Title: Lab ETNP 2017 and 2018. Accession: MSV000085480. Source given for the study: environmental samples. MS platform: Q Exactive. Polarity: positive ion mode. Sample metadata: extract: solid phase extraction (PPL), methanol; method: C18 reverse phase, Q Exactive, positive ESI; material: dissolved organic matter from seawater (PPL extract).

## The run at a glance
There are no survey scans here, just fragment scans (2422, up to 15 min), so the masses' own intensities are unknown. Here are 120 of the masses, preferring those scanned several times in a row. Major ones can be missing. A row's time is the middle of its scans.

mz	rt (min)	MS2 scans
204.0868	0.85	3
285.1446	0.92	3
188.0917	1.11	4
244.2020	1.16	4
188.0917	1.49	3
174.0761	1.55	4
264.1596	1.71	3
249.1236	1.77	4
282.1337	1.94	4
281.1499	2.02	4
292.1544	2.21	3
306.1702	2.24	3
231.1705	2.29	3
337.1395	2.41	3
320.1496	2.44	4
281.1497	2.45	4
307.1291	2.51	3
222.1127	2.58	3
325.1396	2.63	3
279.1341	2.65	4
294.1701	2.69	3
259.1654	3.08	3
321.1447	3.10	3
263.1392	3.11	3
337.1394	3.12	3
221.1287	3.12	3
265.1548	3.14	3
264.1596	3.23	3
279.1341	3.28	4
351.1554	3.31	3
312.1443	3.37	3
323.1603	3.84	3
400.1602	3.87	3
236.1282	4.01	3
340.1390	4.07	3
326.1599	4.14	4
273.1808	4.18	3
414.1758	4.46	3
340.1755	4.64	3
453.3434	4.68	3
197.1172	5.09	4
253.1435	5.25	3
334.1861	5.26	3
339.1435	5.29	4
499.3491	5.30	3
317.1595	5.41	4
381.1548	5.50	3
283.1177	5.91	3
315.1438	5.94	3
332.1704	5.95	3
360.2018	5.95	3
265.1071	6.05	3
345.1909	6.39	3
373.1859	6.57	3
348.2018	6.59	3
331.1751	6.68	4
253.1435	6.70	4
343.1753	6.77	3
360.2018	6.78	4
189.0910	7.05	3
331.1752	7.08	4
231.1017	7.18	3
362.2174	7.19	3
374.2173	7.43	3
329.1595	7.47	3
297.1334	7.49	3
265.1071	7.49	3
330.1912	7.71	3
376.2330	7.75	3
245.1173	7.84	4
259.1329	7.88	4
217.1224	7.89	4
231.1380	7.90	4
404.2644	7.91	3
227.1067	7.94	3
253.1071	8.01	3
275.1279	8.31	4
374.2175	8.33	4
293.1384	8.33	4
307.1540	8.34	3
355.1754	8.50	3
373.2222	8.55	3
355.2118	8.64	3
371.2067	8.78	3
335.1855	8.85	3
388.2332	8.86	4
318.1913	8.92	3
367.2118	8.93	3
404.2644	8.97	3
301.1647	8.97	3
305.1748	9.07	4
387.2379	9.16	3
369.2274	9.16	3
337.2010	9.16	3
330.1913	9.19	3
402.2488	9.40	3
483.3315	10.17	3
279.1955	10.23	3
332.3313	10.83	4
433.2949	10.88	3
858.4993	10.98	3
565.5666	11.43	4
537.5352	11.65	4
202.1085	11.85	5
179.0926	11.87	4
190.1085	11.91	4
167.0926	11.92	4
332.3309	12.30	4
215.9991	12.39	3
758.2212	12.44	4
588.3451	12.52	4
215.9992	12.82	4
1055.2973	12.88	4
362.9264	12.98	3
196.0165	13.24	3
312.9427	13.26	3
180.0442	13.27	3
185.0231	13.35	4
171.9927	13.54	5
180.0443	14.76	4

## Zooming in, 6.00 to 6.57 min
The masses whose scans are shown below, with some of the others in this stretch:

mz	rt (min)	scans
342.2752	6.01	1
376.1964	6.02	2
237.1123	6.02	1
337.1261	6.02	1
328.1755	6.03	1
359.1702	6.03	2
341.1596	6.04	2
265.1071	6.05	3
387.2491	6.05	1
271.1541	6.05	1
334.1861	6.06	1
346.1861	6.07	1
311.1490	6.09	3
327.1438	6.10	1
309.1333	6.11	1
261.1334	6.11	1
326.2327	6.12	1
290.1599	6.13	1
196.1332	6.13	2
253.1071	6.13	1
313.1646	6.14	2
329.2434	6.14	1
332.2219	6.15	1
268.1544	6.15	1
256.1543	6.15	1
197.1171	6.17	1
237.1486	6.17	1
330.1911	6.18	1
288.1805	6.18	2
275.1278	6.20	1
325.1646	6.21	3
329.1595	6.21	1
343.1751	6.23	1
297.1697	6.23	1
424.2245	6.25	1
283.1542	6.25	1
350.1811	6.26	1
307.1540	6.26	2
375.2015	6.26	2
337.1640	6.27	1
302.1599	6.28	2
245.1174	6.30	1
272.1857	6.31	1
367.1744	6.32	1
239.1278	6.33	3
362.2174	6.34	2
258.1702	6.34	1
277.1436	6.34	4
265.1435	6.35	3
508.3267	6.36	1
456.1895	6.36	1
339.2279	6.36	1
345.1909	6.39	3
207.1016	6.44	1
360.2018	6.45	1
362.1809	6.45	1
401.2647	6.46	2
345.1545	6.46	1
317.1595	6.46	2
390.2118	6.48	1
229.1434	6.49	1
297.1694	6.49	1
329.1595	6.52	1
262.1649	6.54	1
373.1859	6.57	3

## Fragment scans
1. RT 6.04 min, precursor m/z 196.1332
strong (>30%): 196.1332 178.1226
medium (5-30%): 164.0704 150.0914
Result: Level 3: related to the [M+H]+ ion of Dimetofrine, CNCC(O)c1cc(OC)c(O)c(OC)c1, with -O2 (-31.9898 Da). Likely C11H17NO2, observed as [M+H]+. The formula is firmer than the structure.
Peak formulas, by exact mass:
  m/z 150.0914 C9H12NO+ (C2H6O lost)
  m/z 178.1226 C11H16NO+ (H2O lost)
  m/z 196.1332 precursor

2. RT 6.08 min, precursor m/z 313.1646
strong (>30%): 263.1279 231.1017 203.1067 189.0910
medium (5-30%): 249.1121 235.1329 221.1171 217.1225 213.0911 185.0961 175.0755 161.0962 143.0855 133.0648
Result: Composition C16H25O6+; not identified further.
Peak formulas, by exact mass:
  m/z 133.0648 C9H9O+
  m/z 143.0855 C11H11+
  m/z 161.0962 C11H13O+
  m/z 185.0961 C13H13O+
  m/z 203.1067 C13H15O2+
  m/z 213.0911 C14H13O2+
  m/z 217.1225 C14H17O2+
  m/z 221.1171 C13H17O3+ (C3H8O3 lost)
  m/z 231.1017 C14H15O3+
  m/z 235.1329 C14H19O3+ (C2H6O3 lost)
  m/z 249.1121 C14H17O4+
  m/z 263.1279 C15H19O4+

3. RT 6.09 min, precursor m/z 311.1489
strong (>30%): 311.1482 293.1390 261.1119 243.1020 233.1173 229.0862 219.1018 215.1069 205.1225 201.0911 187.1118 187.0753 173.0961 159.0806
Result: Composition C16H23O6+; not identified further.
Peak formulas, by exact mass:
  m/z 159.0806 C11H11O+
  m/z 173.0961 C12H13O+
  m/z 187.1118 C13H15O+
  m/z 201.0911 C13H13O2+
  m/z 205.1225 C13H17O2+
  m/z 215.1069 C14H15O2+
  m/z 219.1018 C13H15O3+ (C3H8O3 lost)
  m/z 229.0862 C14H13O3+
  m/z 233.1173 C14H17O3+ (C2H6O3 lost)
  m/z 243.1020 C15H15O3+
  m/z 261.1119 C15H17O4+
  m/z 293.1390 C16H21O5+ (H2O lost)
  m/z 311.1482 precursor

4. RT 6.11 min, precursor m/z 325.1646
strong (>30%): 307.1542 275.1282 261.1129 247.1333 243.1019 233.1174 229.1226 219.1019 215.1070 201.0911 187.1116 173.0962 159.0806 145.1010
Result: C17H25O6+; most likely C17H24O6 as [M+H]+. No structure assigned.
Peak formulas, by exact mass:
  m/z 145.1010 C11H13+
  m/z 159.0806 C11H11O+
  m/z 173.0962 C12H13O+
  m/z 187.1116 C13H15O+
  m/z 215.1070 C14H15O2+
  m/z 219.1019 C13H15O3+
  m/z 229.1226 C15H17O2+
  m/z 233.1174 C14H17O3+ (C3H8O3 lost)
  m/z 243.1019 C15H15O3+
  m/z 247.1333 C15H19O3+ (C2H6O3 lost)
  m/z 261.1129 C15H17O4+
  m/z 275.1282 C16H19O4+
  m/z 307.1542 C17H23O5+ (H2O lost)

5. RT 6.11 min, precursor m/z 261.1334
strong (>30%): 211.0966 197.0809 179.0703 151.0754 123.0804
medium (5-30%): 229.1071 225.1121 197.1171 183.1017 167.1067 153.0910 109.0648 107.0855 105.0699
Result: C12H21O6+; most likely C12H20O6 as [M+H]+. No structure assigned.
Peak formulas, by exact mass:
  m/z 105.0699 C8H9+
  m/z 107.0855 C8H11+
  m/z 109.0648 C7H9O+
  m/z 123.0804 C8H11O+
  m/z 151.0754 C9H11O2+
  m/z 153.0910 C9H13O2+
  m/z 167.1067 C10H15O2+ (C2H6O4 lost)
  m/z 179.0703 C10H11O3+
  m/z 183.1017 C10H15O3+ (C2H6O3 lost)
  m/z 197.0809 C10H13O4+
  m/z 197.1171 C11H17O3+ (CH2O2 + H2O lost)
  m/z 211.0966 C11H15O4+
  m/z 225.1121 C12H17O4+ (2 H2O lost)
  m/z 229.1071 C11H17O5+ (CH4O lost)

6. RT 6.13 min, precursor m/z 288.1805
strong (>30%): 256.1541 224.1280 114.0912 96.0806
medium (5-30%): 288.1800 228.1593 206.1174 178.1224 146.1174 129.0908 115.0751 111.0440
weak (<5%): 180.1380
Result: C14H26NO5+; most likely C14H25NO5 as [M+H]+. No structure assigned.
Candidates for C14H25NO5 [M+H]+, with the chance of each:
  COC(=O)CCCCCNC(=O)CCCCCC(=O)O (in silico), p=10%
  COC(=O)CCCCCNC(=O)CCCCC(=O)OC (in silico), p=5%
  none of these, p=85%
Peak formulas, by exact mass:
  m/z 96.0806 C6H10N+
  m/z 111.0440 C6H7O2+
  m/z 114.0912 C6H12NO+
  m/z 115.0751 C6H11O2+
  m/z 129.0908 C7H13O2+
  m/z 146.1174 C7H16NO2+
  m/z 178.1224 C11H16NO+
  m/z 180.1380 C11H18NO+
  m/z 206.1174 C12H16NO2+
  m/z 224.1280 C12H18NO3+
  m/z 228.1593 C12H22NO3+ (C2H4O2 lost)
  m/z 256.1541 C13H22NO4+ (CH4O lost)
  m/z 288.1800 precursor

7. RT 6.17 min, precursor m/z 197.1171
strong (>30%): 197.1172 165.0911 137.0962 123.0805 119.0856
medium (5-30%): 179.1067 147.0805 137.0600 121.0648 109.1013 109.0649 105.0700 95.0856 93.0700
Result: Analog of Methyl jasmonate (CCC=CCC1C(=O)CCC1CC(=O)OC); mass difference -28.0313, -C2H4. Ion C11H17O3+, neutral C11H16O3. The link is tentative.
Peak formulas, by exact mass:
  m/z 93.0700 C7H9+
  m/z 95.0856 C7H11+
  m/z 105.0700 C8H9+ (C3H8O3 lost)
  m/z 109.0649 C7H9O+ (C4H8O2 lost)
  m/z 109.1013 C8H13+ (C3H4O3 lost)
  m/z 119.0856 C9H11+ (C2H6O3 lost)
  m/z 121.0648 C8H9O+ (C3H8O2 lost)
  m/z 123.0805 C8H11O+ (C3H6O2 lost)
  m/z 137.0600 C8H9O2+ (C3H8O lost)
  m/z 137.0962 C9H13O+ (C2H4O2 lost)
  m/z 147.0805 C10H11O+
  m/z 165.0911 C10H13O2+ (CH4O lost)
  m/z 179.1067 C11H15O2+ (H2O lost)
  m/z 197.1172 precursor

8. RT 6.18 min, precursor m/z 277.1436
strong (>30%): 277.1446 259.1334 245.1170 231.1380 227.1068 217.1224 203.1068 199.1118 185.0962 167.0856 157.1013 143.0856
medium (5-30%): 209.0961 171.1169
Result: Composition C16H21O4+; not identified further.
Peak formulas, by exact mass:
  m/z 143.0856 C11H11+
  m/z 157.1013 C12H13+
  m/z 167.0856 C13H11+
  m/z 171.1169 C13H15+
  m/z 185.0962 C13H13O+ (C3H8O3 lost)
  m/z 199.1118 C14H15O+ (C2H6O3 lost)
  m/z 203.1068 C13H15O2+ (C3H6O2 lost)
  m/z 209.0961 C15H13O+
  m/z 217.1224 C14H17O2+ (C2H4O2 lost)
  m/z 227.1068 C15H15O2+
  m/z 231.1380 C15H19O2+ (CH2O2 lost)
  m/z 245.1170 C15H17O3+ (CH4O lost)
  m/z 259.1334 C16H19O3+ (H2O lost)
  m/z 277.1446 precursor

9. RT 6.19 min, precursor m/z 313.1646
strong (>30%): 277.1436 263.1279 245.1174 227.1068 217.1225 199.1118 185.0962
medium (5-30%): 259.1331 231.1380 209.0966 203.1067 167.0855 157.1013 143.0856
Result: C16H25O6+; most likely C16H24O6 as [M+H]+. No structure assigned.
Peak formulas, by exact mass:
  m/z 143.0856 C11H11+
  m/z 157.1013 C12H13+
  m/z 167.0855 C13H11+
  m/z 185.0962 C13H13O+
  m/z 199.1118 C14H15O+
  m/z 203.1067 C13H15O2+
  m/z 209.0966 C15H13O+
  m/z 217.1225 C14H17O2+
  m/z 227.1068 C15H15O2+
  m/z 231.1380 C15H19O2+
  m/z 245.1174 C15H17O3+
  m/z 259.1331 C16H19O3+ (3 H2O lost)
  m/z 263.1279 C15H19O4+
  m/z 277.1436 C16H21O4+ (2 H2O lost)

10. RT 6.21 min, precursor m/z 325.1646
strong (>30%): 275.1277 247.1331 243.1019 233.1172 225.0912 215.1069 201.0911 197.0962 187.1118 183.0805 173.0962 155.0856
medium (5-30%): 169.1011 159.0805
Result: C17H25O6+; most likely C17H24O6 as [M+H]+. No structure assigned.
Peak formulas, by exact mass:
  m/z 155.0856 C12H11+
  m/z 159.0805 C11H11O+
  m/z 169.1011 C13H13+
  m/z 173.0962 C12H13O+
  m/z 187.1118 C13H15O+
  m/z 197.0962 C14H13O+
  m/z 215.1069 C14H15O2+
  m/z 225.0912 C15H13O2+
  m/z 233.1172 C14H17O3+ (C3H8O3 lost)
  m/z 243.1019 C15H15O3+
  m/z 247.1331 C15H19O3+ (C2H6O3 lost)
  m/z 275.1277 C16H19O4+

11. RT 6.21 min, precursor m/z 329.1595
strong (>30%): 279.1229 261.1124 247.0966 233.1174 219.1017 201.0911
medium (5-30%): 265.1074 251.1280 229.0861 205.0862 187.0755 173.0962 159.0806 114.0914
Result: C16H25O7+; most likely C16H24O7 as [M+H]+. No structure assigned.
Peak formulas, by exact mass:
  m/z 159.0806 C11H11O+
  m/z 173.0962 C12H13O+
  m/z 201.0911 C13H13O2+
  m/z 219.1017 C13H15O3+
  m/z 229.0861 C14H13O3+
  m/z 233.1174 C14H17O3+
  m/z 247.0966 C14H15O4+
  m/z 251.1280 C14H19O4+ (C2H6O3 lost)
  m/z 261.1124 C15H17O4+
  m/z 265.1074 C14H17O5+
  m/z 279.1229 C15H19O5+

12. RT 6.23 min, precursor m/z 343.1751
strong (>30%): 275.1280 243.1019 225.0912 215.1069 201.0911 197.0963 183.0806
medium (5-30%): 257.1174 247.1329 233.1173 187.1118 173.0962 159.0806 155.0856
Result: Composition C17H27O7+; not identified further.
Peak formulas, by exact mass:
  m/z 155.0856 C12H11+
  m/z 159.0806 C11H11O+
  m/z 173.0962 C12H13O+
  m/z 183.0806 C13H11O+
  m/z 187.1118 C13H15O+
  m/z 197.0963 C14H13O+
  m/z 215.1069 C14H15O2+
  m/z 225.0912 C15H13O2+
  m/z 233.1173 C14H17O3+
  m/z 243.1019 C15H15O3+
  m/z 247.1329 C15H19O3+
  m/z 257.1174 C16H17O3+
  m/z 275.1280 C16H19O4+

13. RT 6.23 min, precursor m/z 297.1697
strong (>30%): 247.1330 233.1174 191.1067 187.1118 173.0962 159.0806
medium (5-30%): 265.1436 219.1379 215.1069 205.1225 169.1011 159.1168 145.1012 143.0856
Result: C16H25O5+; most likely C16H24O5 as [M+H]+. No structure assigned.
Peak formulas, by exact mass:
  m/z 143.0856 C11H11+
  m/z 145.1012 C11H13+
  m/z 159.0806 C11H11O+
  m/z 159.1168 C12H15+
  m/z 169.1011 C13H13+
  m/z 187.1118 C13H15O+
  m/z 191.1067 C12H15O2+
  m/z 205.1225 C13H17O2+ (C3H8O3 lost)
  m/z 215.1069 C14H15O2+
  m/z 219.1379 C14H19O2+ (C2H6O3 lost)
  m/z 233.1174 C14H17O3+
  m/z 247.1330 C15H19O3+
  m/z 265.1436 C15H21O4+ (CH4O lost)

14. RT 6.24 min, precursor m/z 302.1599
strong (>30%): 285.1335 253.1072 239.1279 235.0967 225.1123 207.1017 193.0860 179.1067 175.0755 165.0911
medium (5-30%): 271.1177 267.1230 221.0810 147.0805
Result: C14H24NO6+; most likely C14H20O6 as [M+NH4]+. No structure assigned.
Peak formulas, by exact mass:
  m/z 147.0805 C10H11O+
  m/z 165.0911 C10H13O2+
  m/z 175.0755 C11H11O2+
  m/z 179.1067 C11H15O2+
  m/z 193.0860 C11H13O3+
  m/z 207.1017 C12H15O3+
  m/z 221.0810 C12H13O4+
  m/z 225.1123 C12H17O4+ (C2H7NO2 lost)
  m/z 235.0967 C13H15O4+
  m/z 239.1279 C13H19O4+ (CH5NO2 lost)
  m/z 253.1072 C13H17O5+
  m/z 267.1230 C14H19O5+ (H2O + NH3 lost)
  m/z 271.1177 C13H19O6+ (CH5N lost)
  m/z 285.1335 C14H21O6+ (NH3 lost)

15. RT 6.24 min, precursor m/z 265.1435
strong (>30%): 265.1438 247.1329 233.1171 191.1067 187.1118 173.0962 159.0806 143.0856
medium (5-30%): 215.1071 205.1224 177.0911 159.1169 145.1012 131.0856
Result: Composition C15H21O4+; not identified further.
Peak formulas, by exact mass:
  m/z 131.0856 C10H11+
  m/z 143.0856 C11H11+
  m/z 145.1012 C11H13+
  m/z 159.0806 C11H11O+
  m/z 159.1169 C12H15+
  m/z 173.0962 C12H13O+ (C3H8O3 lost)
  m/z 177.0911 C11H13O2+ (C4H8O2 lost)
  m/z 187.1118 C13H15O+ (C2H6O3 lost)
  m/z 191.1067 C12H15O2+ (C3H6O2 lost)
  m/z 205.1224 C13H17O2+ (C2H4O2 lost)
  m/z 215.1071 C14H15O2+
  m/z 233.1171 C14H17O3+ (CH4O lost)
  m/z 247.1329 C15H19O3+ (H2O lost)
  m/z 265.1438 precursor

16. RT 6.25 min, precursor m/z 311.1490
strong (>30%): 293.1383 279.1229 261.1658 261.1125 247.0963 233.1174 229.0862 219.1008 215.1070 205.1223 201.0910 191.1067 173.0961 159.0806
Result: C16H23O6+; most likely C16H22O6 as [M+H]+. No structure assigned.
Peak formulas, by exact mass:
  m/z 159.0806 C11H11O+
  m/z 173.0961 C12H13O+
  m/z 191.1067 C12H15O2+
  m/z 201.0910 C13H13O2+
  m/z 205.1223 C13H17O2+
  m/z 215.1070 C14H15O2+
  m/z 219.1008 C13H15O3+ (C3H8O3 lost)
  m/z 229.0862 C14H13O3+
  m/z 233.1174 C14H17O3+ (C2H6O3 lost)
  m/z 247.0963 C14H15O4+
  m/z 261.1125 C15H17O4+
  m/z 279.1229 C15H19O5+ (CH4O lost)
  m/z 293.1383 C16H21O5+ (H2O lost)

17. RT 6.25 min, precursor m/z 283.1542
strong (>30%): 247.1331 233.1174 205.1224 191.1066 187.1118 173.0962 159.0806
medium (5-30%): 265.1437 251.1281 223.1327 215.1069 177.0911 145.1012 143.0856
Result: Composition C15H23O5+; not identified further.
Peak formulas, by exact mass:
  m/z 143.0856 C11H11+
  m/z 145.1012 C11H13+
  m/z 173.0962 C12H13O+
  m/z 177.0911 C11H13O2+
  m/z 187.1118 C13H15O+
  m/z 191.1066 C12H15O2+ (C3H8O3 lost)
  m/z 205.1224 C13H17O2+ (C2H6O3 lost)
  m/z 215.1069 C14H15O2+
  m/z 223.1327 C13H19O3+ (C2H4O2 lost)
  m/z 233.1174 C14H17O3+
  m/z 247.1331 C15H19O3+ (2 H2O lost)
  m/z 251.1281 C14H19O4+ (CH4O lost)
  m/z 265.1437 C15H21O4+ (H2O lost)

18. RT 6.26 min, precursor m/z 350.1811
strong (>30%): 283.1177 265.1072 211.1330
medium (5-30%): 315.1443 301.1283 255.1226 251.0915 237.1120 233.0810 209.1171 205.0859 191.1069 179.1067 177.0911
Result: Tentative composition C15H28NO8+.
Peak formulas, by exact mass:
  m/z 177.0911 C11H13O2+
  m/z 179.1067 C11H15O2+
  m/z 191.1069 C12H15O2+
  m/z 205.0859 C12H13O3+
  m/z 209.1171 C12H17O3+
  m/z 211.1330 C12H19O3+
  m/z 233.0810 C13H13O4+
  m/z 237.1120 C13H17O4+
  m/z 251.0915 C13H15O5+
  m/z 255.1226 C13H19O5+
  m/z 265.1072 C14H17O5+
  m/z 283.1177 C14H19O6+
  m/z 301.1283 C14H21O7+
  m/z 315.1443 C15H23O7+ (H2O + NH3 lost)

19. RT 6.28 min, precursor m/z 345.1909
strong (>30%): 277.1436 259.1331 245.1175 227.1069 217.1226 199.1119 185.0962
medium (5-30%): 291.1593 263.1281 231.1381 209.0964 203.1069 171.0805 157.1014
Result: C17H29O7+; most likely C17H28O7 as [M+H]+. No structure assigned.
Peak formulas, by exact mass:
  m/z 157.1014 C12H13+
  m/z 171.0805 C12H11O+
  m/z 185.0962 C13H13O+
  m/z 199.1119 C14H15O+
  m/z 217.1226 C14H17O2+
  m/z 227.1069 C15H15O2+
  m/z 231.1381 C15H19O2+
  m/z 245.1175 C15H17O3+
  m/z 259.1331 C16H19O3+
  m/z 263.1281 C15H19O4+
  m/z 277.1436 C16H21O4+
  m/z 291.1593 C17H23O4+ (3 H2O lost)

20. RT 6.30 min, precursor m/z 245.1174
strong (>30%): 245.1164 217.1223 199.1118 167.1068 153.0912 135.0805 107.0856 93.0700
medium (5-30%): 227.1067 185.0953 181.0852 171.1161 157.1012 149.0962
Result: Composition C15H17O3+; not identified further.
Peak formulas, by exact mass:
  m/z 93.0700 C7H9+
  m/z 107.0856 C8H11+
  m/z 135.0805 C9H11O+
  m/z 149.0962 C10H13O+ (C5H4O2 lost)
  m/z 153.0912 C9H13O2+ (C6H4O lost)
  m/z 157.1012 C12H13+ (C3H4O3 lost)
  m/z 171.1161 C13H15+ (C2H2O3 lost)
  m/z 181.0852 C10H13O3+ (C5H4 lost)
  m/z 185.0953 C13H13O+ (C2H4O2 lost)
  m/z 199.1118 C14H15O+ (CH2O2 lost)
  m/z 217.1223 C14H17O2+ (CO lost)
  m/z 227.1067 C15H15O2+ (H2O lost)
  m/z 245.1164 precursor

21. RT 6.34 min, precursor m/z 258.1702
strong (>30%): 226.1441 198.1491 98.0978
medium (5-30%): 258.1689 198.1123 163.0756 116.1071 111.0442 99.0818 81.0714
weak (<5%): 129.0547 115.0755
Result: C13H24NO4+; most likely C13H23NO4 as [M+H]+. No structure assigned.
Peak formulas, by exact mass:
  m/z 111.0442 C6H7O2+
  m/z 115.0755 C6H11O2+
  m/z 116.1071 C6H14NO+
  m/z 129.0547 C6H9O3+
  m/z 163.0756 C10H11O2+
  m/z 198.1123 C10H16NO3+ (C3H8O lost)
  m/z 198.1491 C11H20NO2+ (C2H4O2 lost)
  m/z 226.1441 C12H20NO3+ (CH4O lost)
  m/z 258.1689 precursor

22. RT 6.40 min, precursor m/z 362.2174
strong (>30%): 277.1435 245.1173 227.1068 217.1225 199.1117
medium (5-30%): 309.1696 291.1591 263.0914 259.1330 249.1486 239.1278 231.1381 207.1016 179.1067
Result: Appears at about the same time as scan 19, and the two masses fit one molecule, C17H28O7, as [M+H]+ there and [M+NH4]+ here. The ion is then C17H32NO7+.
Peak formulas, by exact mass:
  m/z 179.1067 C11H15O2+
  m/z 199.1117 C14H15O+
  m/z 217.1225 C14H17O2+
  m/z 231.1381 C15H19O2+
  m/z 245.1173 C15H17O3+
  m/z 249.1486 C15H21O3+
  m/z 259.1330 C16H19O3+
  m/z 277.1435 C16H21O4+
  m/z 291.1591 C17H23O4+
  m/z 309.1696 C17H25O5+ (2 H2O + NH3 lost)

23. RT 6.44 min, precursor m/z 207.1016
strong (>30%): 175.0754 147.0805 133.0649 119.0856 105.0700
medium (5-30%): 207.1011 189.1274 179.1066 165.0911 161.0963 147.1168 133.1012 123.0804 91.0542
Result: Composition C12H15O3+; not identified further.
Peak formulas, by exact mass:
  m/z 91.0542 C7H7+
  m/z 105.0700 C8H9+
  m/z 119.0856 C9H11+ (C3H4O3 lost)
  m/z 123.0804 C8H11O+ (C4H4O2 lost)
  m/z 133.0649 C9H9O+ (C3H6O2 lost)
  m/z 133.1012 C10H13+ (C2H2O3 lost)
  m/z 147.0805 C10H11O+ (C2H4O2 lost)
  m/z 161.0963 C11H13O+ (CH2O2 lost)
  m/z 165.0911 C10H13O2+ (C2H2O lost)
  m/z 175.0754 C11H11O2+ (CH4O lost)
  m/z 179.1066 C11H15O2+ (CO lost)
  m/z 207.1011 precursor

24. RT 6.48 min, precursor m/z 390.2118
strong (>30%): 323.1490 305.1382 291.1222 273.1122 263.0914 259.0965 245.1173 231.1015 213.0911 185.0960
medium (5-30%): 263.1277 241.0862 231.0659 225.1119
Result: C18H32NO8+; most likely C18H28O8 as [M+NH4]+. No structure assigned.
Peak formulas, by exact mass:
  m/z 185.0960 C13H13O+
  m/z 213.0911 C14H13O2+
  m/z 225.1119 C12H17O4+
  m/z 245.1173 C15H17O3+
  m/z 259.0965 C15H15O4+
  m/z 263.1277 C15H19O4+
  m/z 273.1122 C16H17O4+
  m/z 291.1222 C16H19O5+
  m/z 305.1382 C17H21O5+
  m/z 323.1490 C17H23O6+

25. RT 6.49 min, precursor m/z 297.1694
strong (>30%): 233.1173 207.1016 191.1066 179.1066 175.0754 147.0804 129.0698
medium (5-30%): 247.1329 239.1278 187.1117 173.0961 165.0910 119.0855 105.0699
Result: Tentative composition C16H25O5+.
Peak formulas, by exact mass:
  m/z 105.0699 C8H9+
  m/z 119.0855 C9H11+
  m/z 129.0698 C10H9+
  m/z 147.0804 C10H11O+
  m/z 165.0910 C10H13O2+
  m/z 179.1066 C11H15O2+
  m/z 187.1117 C13H15O+
  m/z 191.1066 C12H15O2+
  m/z 207.1016 C12H15O3+ (C4H10O2 lost)
  m/z 233.1173 C14H17O3+
  m/z 239.1278 C13H19O4+ (C3H6O lost)
  m/z 247.1329 C15H19O3+

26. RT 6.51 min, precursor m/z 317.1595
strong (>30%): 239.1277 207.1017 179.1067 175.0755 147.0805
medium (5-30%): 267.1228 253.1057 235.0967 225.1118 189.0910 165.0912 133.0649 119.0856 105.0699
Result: C15H25O7+; most likely C15H24O7 as [M+H]+. No structure assigned.
Peak formulas, by exact mass:
  m/z 105.0699 C8H9+
  m/z 119.0856 C9H11+
  m/z 133.0649 C9H9O+
  m/z 147.0805 C10H11O+
  m/z 165.0912 C10H13O2+
  m/z 179.1067 C11H15O2+
  m/z 189.0910 C12H13O2+
  m/z 207.1017 C12H15O3+
  m/z 225.1118 C12H17O4+ (C3H8O3 lost)
  m/z 235.0967 C13H15O4+
  m/z 239.1277 C13H19O4+ (C2H6O3 lost)
  m/z 267.1228 C14H19O5+

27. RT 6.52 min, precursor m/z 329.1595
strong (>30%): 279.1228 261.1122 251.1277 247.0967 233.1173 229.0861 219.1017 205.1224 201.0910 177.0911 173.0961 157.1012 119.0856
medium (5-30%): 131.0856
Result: C16H25O7+; most likely C16H24O7 as [M+H]+. No structure assigned.
Peak formulas, by exact mass:
  m/z 119.0856 C9H11+
  m/z 131.0856 C10H11+
  m/z 157.1012 C12H13+
  m/z 173.0961 C12H13O+
  m/z 177.0911 C11H13O2+
  m/z 201.0910 C13H13O2+
  m/z 205.1224 C13H17O2+
  m/z 219.1017 C13H15O3+
  m/z 229.0861 C14H13O3+
  m/z 233.1173 C14H17O3+
  m/z 247.0967 C14H15O4+
  m/z 251.1277 C14H19O4+ (C2H6O3 lost)
  m/z 261.1122 C15H17O4+
  m/z 279.1228 C15H19O5+

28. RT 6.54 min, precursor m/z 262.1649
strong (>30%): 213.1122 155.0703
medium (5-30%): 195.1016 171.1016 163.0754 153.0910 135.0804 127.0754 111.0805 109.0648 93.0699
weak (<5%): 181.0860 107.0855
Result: C12H24NO5+; most likely C12H20O5 as [M+NH4]+. No structure assigned. Some main peaks are unassigned, so the spectrum may be mixed.

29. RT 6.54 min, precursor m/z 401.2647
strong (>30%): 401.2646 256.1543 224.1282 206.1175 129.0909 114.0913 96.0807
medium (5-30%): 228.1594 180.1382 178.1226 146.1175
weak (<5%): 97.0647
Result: [M+H]+ of C20H36N2O6; best candidate, uncertain: COC(=O)CCCCCNC(=O)CCCCC(=O)NCCCCCC(=O)OC.
Candidates for C20H36N2O6 [M+H]+, with the chance of each:
  COC(=O)CCCCCNC(=O)CCCCC(=O)NCCCCCC(=O)OC, p=63%
  none of these, p=37%
Peak formulas, by exact mass:
  m/z 96.0807 C6H10N+
  m/z 97.0647 C6H9O+
  m/z 114.0913 C6H12NO+
  m/z 129.0909 C7H13O2+
  m/z 146.1175 C7H16NO2+
  m/z 178.1226 C11H16NO+
  m/z 180.1382 C11H18NO+
  m/z 206.1175 C12H16NO2+
  m/z 224.1282 C12H18NO3+
  m/z 228.1594 C12H22NO3+
  m/z 256.1543 C13H22NO4+
  m/z 401.2646 precursor

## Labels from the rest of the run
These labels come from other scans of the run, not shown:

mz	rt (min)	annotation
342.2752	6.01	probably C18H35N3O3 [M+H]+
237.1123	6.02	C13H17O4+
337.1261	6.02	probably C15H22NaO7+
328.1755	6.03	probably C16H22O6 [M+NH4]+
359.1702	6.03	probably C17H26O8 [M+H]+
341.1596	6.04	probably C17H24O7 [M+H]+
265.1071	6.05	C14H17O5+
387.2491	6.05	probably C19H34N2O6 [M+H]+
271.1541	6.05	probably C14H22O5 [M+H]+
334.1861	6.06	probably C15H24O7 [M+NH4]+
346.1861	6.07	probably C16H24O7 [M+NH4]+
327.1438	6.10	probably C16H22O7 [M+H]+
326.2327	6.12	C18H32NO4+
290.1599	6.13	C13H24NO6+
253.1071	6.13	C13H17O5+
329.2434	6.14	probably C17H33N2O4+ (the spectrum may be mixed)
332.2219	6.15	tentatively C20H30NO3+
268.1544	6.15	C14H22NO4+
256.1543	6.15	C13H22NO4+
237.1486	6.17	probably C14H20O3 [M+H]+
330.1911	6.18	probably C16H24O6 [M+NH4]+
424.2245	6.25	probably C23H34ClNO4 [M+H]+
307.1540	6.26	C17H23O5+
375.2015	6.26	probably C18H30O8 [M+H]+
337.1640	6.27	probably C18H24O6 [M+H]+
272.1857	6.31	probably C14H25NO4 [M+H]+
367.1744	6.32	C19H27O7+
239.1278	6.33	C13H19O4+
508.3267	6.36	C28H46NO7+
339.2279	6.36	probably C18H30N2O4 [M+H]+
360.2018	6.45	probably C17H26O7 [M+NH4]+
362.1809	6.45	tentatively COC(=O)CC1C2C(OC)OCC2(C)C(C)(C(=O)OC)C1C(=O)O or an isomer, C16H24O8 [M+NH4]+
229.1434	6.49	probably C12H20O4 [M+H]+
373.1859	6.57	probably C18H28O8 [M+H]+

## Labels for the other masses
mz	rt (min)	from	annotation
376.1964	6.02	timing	probably [M+NH4]+ of the molecule that gives 359.1702 (C17H26O8)
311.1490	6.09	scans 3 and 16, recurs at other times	probably C16H22O6 [M+H]+ (perhaps background, or a peak's tail)
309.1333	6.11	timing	probably [M+H-H2O]+ of the molecule that gives 327.1438 (C16H22O7)
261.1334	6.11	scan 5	probably C12H20O6 [M+H]+
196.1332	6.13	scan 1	probably C11H17NO2 [M+H]+
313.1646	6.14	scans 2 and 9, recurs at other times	probably C16H24O6 [M+H]+ (perhaps background, or a peak's tail)
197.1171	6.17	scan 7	C11H17O3+
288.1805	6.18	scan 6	probably C14H25NO5 [M+H]+
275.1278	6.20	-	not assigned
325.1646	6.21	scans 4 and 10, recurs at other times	probably C17H24O6 [M+H]+ (perhaps background, or a peak's tail)
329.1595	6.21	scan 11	probably C16H24O7 [M+H]+
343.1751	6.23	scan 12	C17H27O7+
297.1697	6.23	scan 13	probably C16H24O5 [M+H]+
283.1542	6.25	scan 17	C15H23O5+
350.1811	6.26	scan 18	tentatively C15H28NO8+
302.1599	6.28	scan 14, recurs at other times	probably C14H20O6 [M+NH4]+ (perhaps background, or a peak's tail)
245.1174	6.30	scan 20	C15H17O3+
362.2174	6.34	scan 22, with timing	probably [M+NH4]+ of the molecule that gives 345.1909 (C17H28O7)
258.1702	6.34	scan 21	probably C13H23NO4 [M+H]+
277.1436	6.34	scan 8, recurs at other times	C16H21O4+ (perhaps background, or a peak's tail)
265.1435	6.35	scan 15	C15H21O4+
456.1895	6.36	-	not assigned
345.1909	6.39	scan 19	probably C17H28O7 [M+H]+
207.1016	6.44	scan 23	C12H15O3+
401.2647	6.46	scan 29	tentatively COC(=O)CCCCCNC(=O)CCCCC(=O)NCCCCCC(=O)OC, C20H36N2O6 [M+H]+, usually a lab contaminant
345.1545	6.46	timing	probably [M+H]+ of the molecule that gives 362.1809 (C16H24O8)
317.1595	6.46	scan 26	probably C15H24O7 [M+H]+
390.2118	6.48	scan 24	probably C18H28O8 [M+NH4]+
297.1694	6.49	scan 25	tentatively C16H25O5+
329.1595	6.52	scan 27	probably C16H24O7 [M+H]+
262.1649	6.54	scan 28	probably C12H20O5 [M+NH4]+ (the spectrum may be mixed)

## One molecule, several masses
- At 6.03 min, 2 masses probably come from one molecule, C17H26O8: 359.1702 [M+H]+ and 376.1964 [M+NH4]+.
- At 6.10 min, 2 masses probably come from one molecule, C16H22O7: 327.1438 [M+H]+ and 309.1333 [M+H-H2O]+.
- At 6.39 min, 2 masses probably come from one molecule, C17H28O7: 345.1909 [M+H]+ and 362.2174 [M+NH4]+.
- At 6.45 min, 2 masses probably come from one molecule, tentatively COC(=O)CC1C2C(OC)OCC2(C)C(C)(C(=O)OC)C1C(=O)O or an isomer (C16H24O8): 362.1809 [M+NH4]+ and 345.1545 [M+H]+.